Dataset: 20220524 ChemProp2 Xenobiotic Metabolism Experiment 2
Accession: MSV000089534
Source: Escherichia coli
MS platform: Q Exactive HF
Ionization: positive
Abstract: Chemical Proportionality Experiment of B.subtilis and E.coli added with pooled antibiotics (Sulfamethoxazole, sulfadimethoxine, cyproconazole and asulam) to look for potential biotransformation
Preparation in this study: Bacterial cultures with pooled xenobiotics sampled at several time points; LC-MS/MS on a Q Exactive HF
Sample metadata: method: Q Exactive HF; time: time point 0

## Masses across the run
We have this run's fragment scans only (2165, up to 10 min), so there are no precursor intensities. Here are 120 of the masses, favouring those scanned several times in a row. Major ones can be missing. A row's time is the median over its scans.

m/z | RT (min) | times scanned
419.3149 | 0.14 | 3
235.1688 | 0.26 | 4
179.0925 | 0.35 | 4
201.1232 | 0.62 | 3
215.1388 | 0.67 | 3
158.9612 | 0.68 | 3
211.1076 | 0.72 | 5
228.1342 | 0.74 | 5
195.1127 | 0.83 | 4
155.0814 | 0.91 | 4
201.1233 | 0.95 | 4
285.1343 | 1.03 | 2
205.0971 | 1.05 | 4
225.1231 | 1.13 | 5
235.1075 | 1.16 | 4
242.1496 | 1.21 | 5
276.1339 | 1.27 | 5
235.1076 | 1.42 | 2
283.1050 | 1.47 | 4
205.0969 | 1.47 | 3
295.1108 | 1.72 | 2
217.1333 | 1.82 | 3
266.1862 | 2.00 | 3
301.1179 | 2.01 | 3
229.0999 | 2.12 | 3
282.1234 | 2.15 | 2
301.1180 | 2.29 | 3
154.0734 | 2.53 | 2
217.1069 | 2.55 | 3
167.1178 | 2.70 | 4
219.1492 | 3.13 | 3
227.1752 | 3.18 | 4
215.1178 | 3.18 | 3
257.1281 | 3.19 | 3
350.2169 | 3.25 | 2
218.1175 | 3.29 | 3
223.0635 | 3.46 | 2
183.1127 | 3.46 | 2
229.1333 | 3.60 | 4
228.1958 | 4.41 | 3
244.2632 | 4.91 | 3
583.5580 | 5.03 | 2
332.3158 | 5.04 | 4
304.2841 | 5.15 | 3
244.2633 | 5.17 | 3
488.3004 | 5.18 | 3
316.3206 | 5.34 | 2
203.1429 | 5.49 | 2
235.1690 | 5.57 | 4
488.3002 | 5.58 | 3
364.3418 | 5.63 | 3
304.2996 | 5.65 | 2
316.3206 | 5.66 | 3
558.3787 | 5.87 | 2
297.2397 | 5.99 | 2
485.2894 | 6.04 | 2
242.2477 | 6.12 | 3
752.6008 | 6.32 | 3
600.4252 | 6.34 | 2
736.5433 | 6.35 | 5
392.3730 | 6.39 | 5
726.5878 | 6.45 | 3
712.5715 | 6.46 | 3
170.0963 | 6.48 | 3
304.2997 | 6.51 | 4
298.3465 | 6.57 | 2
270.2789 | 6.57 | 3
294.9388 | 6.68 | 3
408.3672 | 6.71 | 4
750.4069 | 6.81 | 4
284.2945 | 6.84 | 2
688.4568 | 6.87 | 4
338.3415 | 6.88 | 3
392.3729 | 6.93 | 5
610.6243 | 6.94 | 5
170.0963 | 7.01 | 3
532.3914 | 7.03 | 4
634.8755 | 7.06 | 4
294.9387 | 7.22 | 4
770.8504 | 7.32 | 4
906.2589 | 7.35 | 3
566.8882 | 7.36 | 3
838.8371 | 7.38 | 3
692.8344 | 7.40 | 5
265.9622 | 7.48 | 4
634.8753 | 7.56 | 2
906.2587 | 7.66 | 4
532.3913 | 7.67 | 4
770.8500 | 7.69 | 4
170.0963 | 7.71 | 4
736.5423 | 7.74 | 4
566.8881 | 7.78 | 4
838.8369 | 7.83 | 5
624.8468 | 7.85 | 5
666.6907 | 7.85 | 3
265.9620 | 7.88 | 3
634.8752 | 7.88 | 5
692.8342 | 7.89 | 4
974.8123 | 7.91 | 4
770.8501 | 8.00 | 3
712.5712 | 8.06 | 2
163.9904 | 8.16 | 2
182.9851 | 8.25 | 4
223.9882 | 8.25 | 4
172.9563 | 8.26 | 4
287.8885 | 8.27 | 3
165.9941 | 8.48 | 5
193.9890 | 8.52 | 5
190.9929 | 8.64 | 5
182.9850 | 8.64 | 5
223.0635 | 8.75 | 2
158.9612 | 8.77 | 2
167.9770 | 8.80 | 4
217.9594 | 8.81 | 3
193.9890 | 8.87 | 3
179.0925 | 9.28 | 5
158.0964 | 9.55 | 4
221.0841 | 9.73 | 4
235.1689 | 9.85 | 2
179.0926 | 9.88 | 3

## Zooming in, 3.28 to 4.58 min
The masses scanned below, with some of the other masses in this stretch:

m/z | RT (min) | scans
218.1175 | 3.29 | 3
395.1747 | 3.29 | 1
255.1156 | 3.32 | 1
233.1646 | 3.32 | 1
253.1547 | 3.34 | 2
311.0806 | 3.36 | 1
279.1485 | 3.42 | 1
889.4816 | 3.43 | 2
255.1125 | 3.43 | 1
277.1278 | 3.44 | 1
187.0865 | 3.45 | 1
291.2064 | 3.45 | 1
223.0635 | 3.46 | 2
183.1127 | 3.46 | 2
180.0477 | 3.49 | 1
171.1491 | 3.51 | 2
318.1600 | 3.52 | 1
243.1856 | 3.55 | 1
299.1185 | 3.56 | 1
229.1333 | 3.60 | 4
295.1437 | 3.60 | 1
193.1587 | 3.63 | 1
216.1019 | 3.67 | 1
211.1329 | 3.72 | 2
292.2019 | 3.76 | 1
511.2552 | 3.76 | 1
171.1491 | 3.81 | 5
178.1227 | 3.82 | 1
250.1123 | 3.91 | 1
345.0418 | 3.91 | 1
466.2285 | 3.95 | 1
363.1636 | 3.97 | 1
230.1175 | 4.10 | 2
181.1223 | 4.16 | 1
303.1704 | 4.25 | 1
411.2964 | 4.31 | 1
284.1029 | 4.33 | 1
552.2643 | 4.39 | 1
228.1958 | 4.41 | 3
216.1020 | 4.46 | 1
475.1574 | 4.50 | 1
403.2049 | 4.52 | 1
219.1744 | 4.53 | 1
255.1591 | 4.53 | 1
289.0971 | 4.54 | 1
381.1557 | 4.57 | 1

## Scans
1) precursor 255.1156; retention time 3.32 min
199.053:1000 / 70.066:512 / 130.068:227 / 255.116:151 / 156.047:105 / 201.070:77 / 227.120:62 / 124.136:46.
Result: The ion is C12H19N2O2S+. Class: Carboxylic acids and derivatives.
Annotated peaks: m/z 255.116 precursor | m/z 201.070 C8H13N2O2S+ (C4H6 lost) | m/z 199.053 C8H11N2O2S+ (C4H8 lost) | m/z 156.047 C7H10NOS+ (C5H9NO lost) | m/z 130.068 C6H12NS+ | m/z 70.066 C4H8N+

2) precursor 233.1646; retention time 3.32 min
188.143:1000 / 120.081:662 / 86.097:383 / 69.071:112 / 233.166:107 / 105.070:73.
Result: The ion is C14H21N2O+. Class: Carboxylic acids and derivatives.
Annotated peaks: m/z 233.166 precursor | m/z 188.143 C13H18N+ (CH3NO lost) | m/z 120.081 C8H10N+ | m/z 105.070 C8H9+ | m/z 86.097 C5H12N+ | m/z 69.071 C5H9+

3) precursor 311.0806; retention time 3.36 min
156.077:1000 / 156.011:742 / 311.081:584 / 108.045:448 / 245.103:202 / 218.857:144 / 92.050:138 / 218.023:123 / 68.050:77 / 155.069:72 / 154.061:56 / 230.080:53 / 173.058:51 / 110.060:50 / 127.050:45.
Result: Level 2: Sulfadimethoxine | C12H14N4O4S | [M+H]+ | COc1cc(NS(=O)(=O)c2ccc(N)cc2)nc(OC)n1 Could also be Sulfadoxine (COc1ncnc(NS(=O)(=O)c2ccc(N)cc2)c1OC).
Annotated peaks: m/z 311.081 precursor | m/z 245.103 C12H13N4O2+ (H2O2S lost) | m/z 218.023 C6H8N3O4S+ (C6H7N lost) | m/z 156.077 C6H10N3O2+ | m/z 156.011 C6H6NO2S+ | m/z 154.061 C6H8N3O2+ | m/z 127.050 C5H7N2O2+ | m/z 110.060 C6H8NO+ | m/z 108.045 C6H6NO+ | m/z 92.050 C6H6N+ | m/z 68.050 C4H6N+

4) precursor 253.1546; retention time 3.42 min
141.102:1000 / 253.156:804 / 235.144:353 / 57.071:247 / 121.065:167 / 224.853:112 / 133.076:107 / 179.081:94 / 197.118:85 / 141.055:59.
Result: C13H21N2O3+; most likely C13H20N2O3 as [M+H]+. No structure assigned.
Annotated peaks: m/z 253.156 precursor | m/z 235.144 C13H19N2O2+ (H2O lost) | m/z 179.081 C9H11N2O2+ (C4H10O lost) | m/z 141.102 C7H13N2O+ | m/z 141.055 C7H9O3+ | m/z 133.076 C8H9N2+ | m/z 121.065 C8H9O+ | m/z 57.071 C4H9+
Possible structures for C13H20N2O3 [M+H]+ (probability): CC(C)(C)c1cc(NC(=O)C2CCOCC2)no1 (in silico): 15% | CC1C(=O)N(c2cc(C(C)(C)C)on2)C(O)C1C: 6% | none of these: 79%

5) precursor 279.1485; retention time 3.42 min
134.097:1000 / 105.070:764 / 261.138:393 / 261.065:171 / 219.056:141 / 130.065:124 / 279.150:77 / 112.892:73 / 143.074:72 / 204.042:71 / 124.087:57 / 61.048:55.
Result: [M+H]+ of C18H18N2O, probably 1-(1H-indol-3-yl)-2-(2-phenylethylamino)ethanone, O=C(CNCCc1ccccc1)c1c[nH]c2ccccc12.
Annotated peaks: m/z 279.150 precursor | m/z 134.097 C9H12N+ (*CNCCc1ccccc1) | m/z 130.065 C9H8N+ indolylmethyl (quinolinium) | m/z 105.070 C8H9+ (*CCc1ccccc1)
Possible structures for C18H18N2O [M+H]+ (probability): 1-(1H-indol-3-yl)-2-(2-phenylethylamino)ethanone, O=C(CNCCc1ccccc1)c1c[nH]c2ccccc12: 73% | none of these: 27%

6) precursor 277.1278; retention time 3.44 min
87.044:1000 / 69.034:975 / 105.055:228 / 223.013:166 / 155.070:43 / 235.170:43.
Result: [M+H]+ of C12H20O7; a weak lead is 3R-[3R-(3R-Hydroxybutyryloxy)-butyryloxy)buteric acid, CC(O)CC(=O)OC(C)CC(=O)OC(C)CC(=O)O or something close to it. Class: Carboxylic acids and derivatives.
Annotated peaks: m/z 155.070 C8H11O3+ | m/z 105.055 C4H9O3+ | m/z 87.044 C4H7O2+ | m/z 69.034 C4H5O+
Possible structures for C12H20O7 [M+H]+ (probability): 3R-[3R-(3R-Hydroxybutyryloxy)-butyryloxy)buteric acid, CC(O)CC(=O)OC(C)CC(=O)OC(C)CC(=O)O: 44% | none of these: 56%

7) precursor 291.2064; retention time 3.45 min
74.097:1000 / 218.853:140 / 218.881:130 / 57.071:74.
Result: Ion formula probably C17H27N2O2+.
Annotated peaks: m/z 74.097 C4H12N+ | m/z 57.071 C4H9+

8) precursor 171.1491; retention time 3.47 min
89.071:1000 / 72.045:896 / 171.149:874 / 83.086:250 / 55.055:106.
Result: C9H19N2O+; most likely C9H18N2O as [M+H]+. No structure assigned.
Annotated peaks: m/z 171.149 precursor | m/z 89.071 C3H9N2O+ (C6H10 lost) | m/z 83.086 C6H11+ (C3H8N2O lost) | m/z 72.045 C3H6NO+ (C6H13N lost) | m/z 55.055 C4H7+
Possible structures for C9H18N2O [M+H]+ (probability): 3-Cyclohexyl-1,1-dimethylurea, CN(C)C(=O)NC1CCCCC1: 28% | none of these: 72%

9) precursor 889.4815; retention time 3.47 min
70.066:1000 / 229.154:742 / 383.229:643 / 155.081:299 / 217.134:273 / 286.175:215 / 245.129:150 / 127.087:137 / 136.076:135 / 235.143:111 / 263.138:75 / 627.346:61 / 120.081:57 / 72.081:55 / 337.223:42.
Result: [M+H]+ of C46H64N8O10; a weak lead is CCC(C)C(NC(=O)C1CCCN1C(=O)CNC(=O)C1CCCN1C(=O)C(Cc1ccccc1)NC(=O)C1CCCN1C(=O)C(Cc1ccc(O)cc1)NC(=O)C(N)C(C)C)C(=O)O or something close to it. Class: Carboxylic acids and derivatives.
Annotated peaks: m/z 286.175 C13H24N3O4+ | m/z 245.129 C14H17N2O2+ | m/z 235.143 C13H19N2O2+ | m/z 229.154 C11H21N2O3+ | m/z 217.134 C13H17N2O+ | m/z 155.081 C7H11N2O2+ | m/z 136.076 C8H10NO+ | m/z 127.087 C6H11N2O+ | m/z 120.081 C8H10N+ | m/z 72.081 C4H10N+ | m/z 70.066 C4H8N+
Possible structures for C46H64N8O10 [M+H]+ (probability): CCC(C)C(NC(=O)C1CCCN1C(=O)CNC(=O)C1CCCN1C(=O)C(Cc1ccccc1)NC(=O)C1CCCN1C(=O)C(Cc1ccc(O)cc1)NC(=O)C(N)C(C)C)C(=O)O: 23% | CCC(C)C(NC(=O)C1CCCN1C(=O)CNC(=O)C1CCCN1C(=O)C(Cc1ccccc1)NC(=O)C1CCCN1C(=O)C(NC(=O)C(N)Cc1ccc(O)cc1)C(C)C)C(=O)O (in silico): 3% | none of these: 74%

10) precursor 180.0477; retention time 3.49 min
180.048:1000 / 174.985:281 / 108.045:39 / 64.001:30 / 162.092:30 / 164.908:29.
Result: The ion is C9H10NOS+. This scan alone may not settle the call.

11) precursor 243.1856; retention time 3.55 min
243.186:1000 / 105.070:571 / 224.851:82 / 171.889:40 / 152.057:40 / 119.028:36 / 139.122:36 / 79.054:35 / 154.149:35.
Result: C16H23N2+; most likely C16H22N2 as [M+H]+. No structure assigned. This scan alone may not settle the call.
Annotated peaks: m/z 243.186 precursor | m/z 105.070 C8H9+ | m/z 79.054 C6H7+

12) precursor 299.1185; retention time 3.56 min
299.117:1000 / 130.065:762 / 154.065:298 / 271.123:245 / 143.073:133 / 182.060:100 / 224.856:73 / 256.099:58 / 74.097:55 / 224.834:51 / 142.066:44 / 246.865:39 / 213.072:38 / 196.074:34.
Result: Ion formula probably C20H15N2O+.
Annotated peaks: m/z 299.117 precursor | m/z 271.123 C19H15N2+ (CO lost) | m/z 182.060 C12H8NO+ | m/z 154.065 C11H8N+ | m/z 143.073 C10H9N+• | m/z 142.066 C10H8N+ | m/z 130.065 C9H8N+

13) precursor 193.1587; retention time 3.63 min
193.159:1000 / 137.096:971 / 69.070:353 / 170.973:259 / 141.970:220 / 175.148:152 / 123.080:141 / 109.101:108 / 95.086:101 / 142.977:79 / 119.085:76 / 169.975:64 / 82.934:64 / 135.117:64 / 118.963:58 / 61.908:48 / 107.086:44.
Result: The ion is C13H21O+.
Annotated peaks: m/z 193.159 precursor | m/z 175.148 C13H19+ (H2O lost) | m/z 137.096 C9H13O+ (C4H8 lost) | m/z 135.117 C10H15+ (C3H6O lost) | m/z 123.080 C8H11O+ (C5H10 lost) | m/z 119.085 C9H11+ (C4H10O lost) | m/z 109.101 C8H13+ (C5H8O lost) | m/z 107.086 C8H11+ (C5H10O lost) | m/z 95.086 C7H11+ (C6H10O lost) | m/z 69.070 C5H9+

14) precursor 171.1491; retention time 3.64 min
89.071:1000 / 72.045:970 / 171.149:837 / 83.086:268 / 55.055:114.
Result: C9H19N2O+; most likely C9H18N2O as [M+H]+. No structure assigned.
Annotated peaks: m/z 171.149 precursor | m/z 89.071 C3H9N2O+ (C6H10 lost) | m/z 83.086 C6H11+ (C3H8N2O lost) | m/z 72.045 C3H6NO+ (C6H13N lost) | m/z 55.055 C4H7+
Possible structures for C9H18N2O [M+H]+ (probability): 3-Cyclohexyl-1,1-dimethylurea, CN(C)C(=O)NC1CCCCC1: 28% | none of these: 72%

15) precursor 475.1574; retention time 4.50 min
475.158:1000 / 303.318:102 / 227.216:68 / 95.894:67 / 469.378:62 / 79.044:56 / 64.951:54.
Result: Ion formula probably C22H28NaO10+. This ion alone may not settle the call.

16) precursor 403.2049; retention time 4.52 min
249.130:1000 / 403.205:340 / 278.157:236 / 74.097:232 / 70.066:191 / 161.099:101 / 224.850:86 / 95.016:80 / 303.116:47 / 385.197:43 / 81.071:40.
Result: Candidate ion formulas, none certain: C22H31N2O3S+, score 0.77. Top candidate: [M+H]+ of C22H30N2O3S. Assuming C22H31N2O3S+: fragments: 303.116 C16H19N2O2S+, 278.157 C16H24NOS+, 249.130 C15H21OS+, 161.099 C8H17OS+, 95.016 C2H7O2S+, 81.071 C6H9+, 74.097 C4H12N+, 70.066 C4H8N+.

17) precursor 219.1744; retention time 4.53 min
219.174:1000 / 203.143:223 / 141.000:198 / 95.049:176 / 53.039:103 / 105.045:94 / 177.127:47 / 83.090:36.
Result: C15H23O+; most likely C15H22O as [M+H]+. No structure assigned.
Annotated peaks: m/z 219.174 precursor | m/z 203.143 C14H19O+ (CH4 lost) | m/z 177.127 C12H17O+ (C3H6 lost) | m/z 95.049 C6H7O+ | m/z 53.039 C4H5+

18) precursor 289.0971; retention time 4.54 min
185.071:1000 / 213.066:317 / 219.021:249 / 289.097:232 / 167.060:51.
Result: Tentatively Eudistomin y1, O=C(c1ccc(O)cc1)c1nccc2c1[nH]c1ccccc12 (C18H12N2O2, [M+H]+).
Annotated peaks: m/z 289.097 precursor | m/z 213.066 C12H9N2O2+ (C6H4 lost) | m/z 185.071 C11H9N2O+ | m/z 167.060 C11H7N2+
Possible structures for C18H12N2O2 [M+H]+ (probability): Eudistomin y1, O=C(c1ccc(O)cc1)c1nccc2c1[nH]c1ccccc12: 52% | none of these: 48%

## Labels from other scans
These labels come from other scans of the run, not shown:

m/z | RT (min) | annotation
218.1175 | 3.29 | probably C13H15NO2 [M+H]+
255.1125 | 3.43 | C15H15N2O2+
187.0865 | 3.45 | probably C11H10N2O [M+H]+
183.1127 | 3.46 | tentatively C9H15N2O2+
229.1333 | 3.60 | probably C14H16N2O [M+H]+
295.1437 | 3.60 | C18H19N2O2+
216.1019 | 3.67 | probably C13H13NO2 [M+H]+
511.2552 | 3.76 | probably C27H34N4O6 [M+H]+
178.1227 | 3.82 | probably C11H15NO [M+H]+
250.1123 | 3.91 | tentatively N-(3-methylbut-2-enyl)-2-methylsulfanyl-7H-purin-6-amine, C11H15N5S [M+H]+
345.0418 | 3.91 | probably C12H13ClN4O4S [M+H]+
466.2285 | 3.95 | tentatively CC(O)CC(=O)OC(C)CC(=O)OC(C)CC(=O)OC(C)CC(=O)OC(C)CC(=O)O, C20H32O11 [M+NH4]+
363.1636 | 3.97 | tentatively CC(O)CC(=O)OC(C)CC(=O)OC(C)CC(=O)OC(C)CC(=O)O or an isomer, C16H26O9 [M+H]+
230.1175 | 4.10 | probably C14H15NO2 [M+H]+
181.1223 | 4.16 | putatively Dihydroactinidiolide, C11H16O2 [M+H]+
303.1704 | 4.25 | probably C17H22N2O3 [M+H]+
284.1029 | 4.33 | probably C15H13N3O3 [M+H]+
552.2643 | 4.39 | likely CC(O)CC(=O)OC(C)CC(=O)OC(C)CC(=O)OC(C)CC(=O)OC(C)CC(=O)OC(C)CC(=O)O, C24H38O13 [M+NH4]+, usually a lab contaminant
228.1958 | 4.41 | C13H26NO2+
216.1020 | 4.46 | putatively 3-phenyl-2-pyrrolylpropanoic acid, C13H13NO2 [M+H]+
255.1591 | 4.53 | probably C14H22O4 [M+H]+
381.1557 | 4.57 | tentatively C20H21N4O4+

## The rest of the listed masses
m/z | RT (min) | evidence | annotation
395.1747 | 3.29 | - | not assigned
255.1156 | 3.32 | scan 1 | C12H19N2O2S+
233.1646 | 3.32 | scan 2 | C14H21N2O+
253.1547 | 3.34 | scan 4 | probably C13H20N2O3 [M+H]+
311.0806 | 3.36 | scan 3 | putatively Sulfadimethoxine or an isomer, C12H14N4O4S [M+H]+, often an added standard
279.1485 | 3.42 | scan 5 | likely 1-(1H-indol-3-yl)-2-(2-phenylethylamino)ethanone, C18H18N2O [M+H]+
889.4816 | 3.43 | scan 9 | tentatively CCC(C)C(NC(=O)C1CCCN1C(=O)CNC(=O)C1CCCN1C(=O)C(Cc1ccccc1)NC(=O)C1CCCN1C(=O)C(Cc1ccc(O)cc1)NC(=O)C(N)C(C)C)C(=O)O or an isomer, C46H64N8O10 [M+H]+
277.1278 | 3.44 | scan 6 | tentatively 3R-[3R-(3R-Hydroxybutyryloxy)-butyryloxy)buteric acid or an isomer, C12H20O7 [M+H]+
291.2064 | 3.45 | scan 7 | tentatively C17H27N2O2+
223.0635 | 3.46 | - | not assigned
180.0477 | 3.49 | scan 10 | probably C9H10NOS+
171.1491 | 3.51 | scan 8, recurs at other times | probably C9H18N2O [M+H]+ (perhaps background, or a peak's tail)
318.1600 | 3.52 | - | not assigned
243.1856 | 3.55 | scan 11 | probably C16H22N2 [M+H]+
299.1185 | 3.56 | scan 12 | tentatively C20H15N2O+
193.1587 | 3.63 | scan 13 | C13H21O+
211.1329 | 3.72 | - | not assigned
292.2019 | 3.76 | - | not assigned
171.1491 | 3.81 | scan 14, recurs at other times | probably C9H18N2O [M+H]+ (perhaps background, or a peak's tail)
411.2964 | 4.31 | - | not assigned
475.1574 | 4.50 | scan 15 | tentatively C22H28NaO10+
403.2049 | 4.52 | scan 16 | not assigned
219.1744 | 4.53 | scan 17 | probably C15H22O [M+H]+
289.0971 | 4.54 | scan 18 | tentatively Eudistomin y1, C18H12N2O2 [M+H]+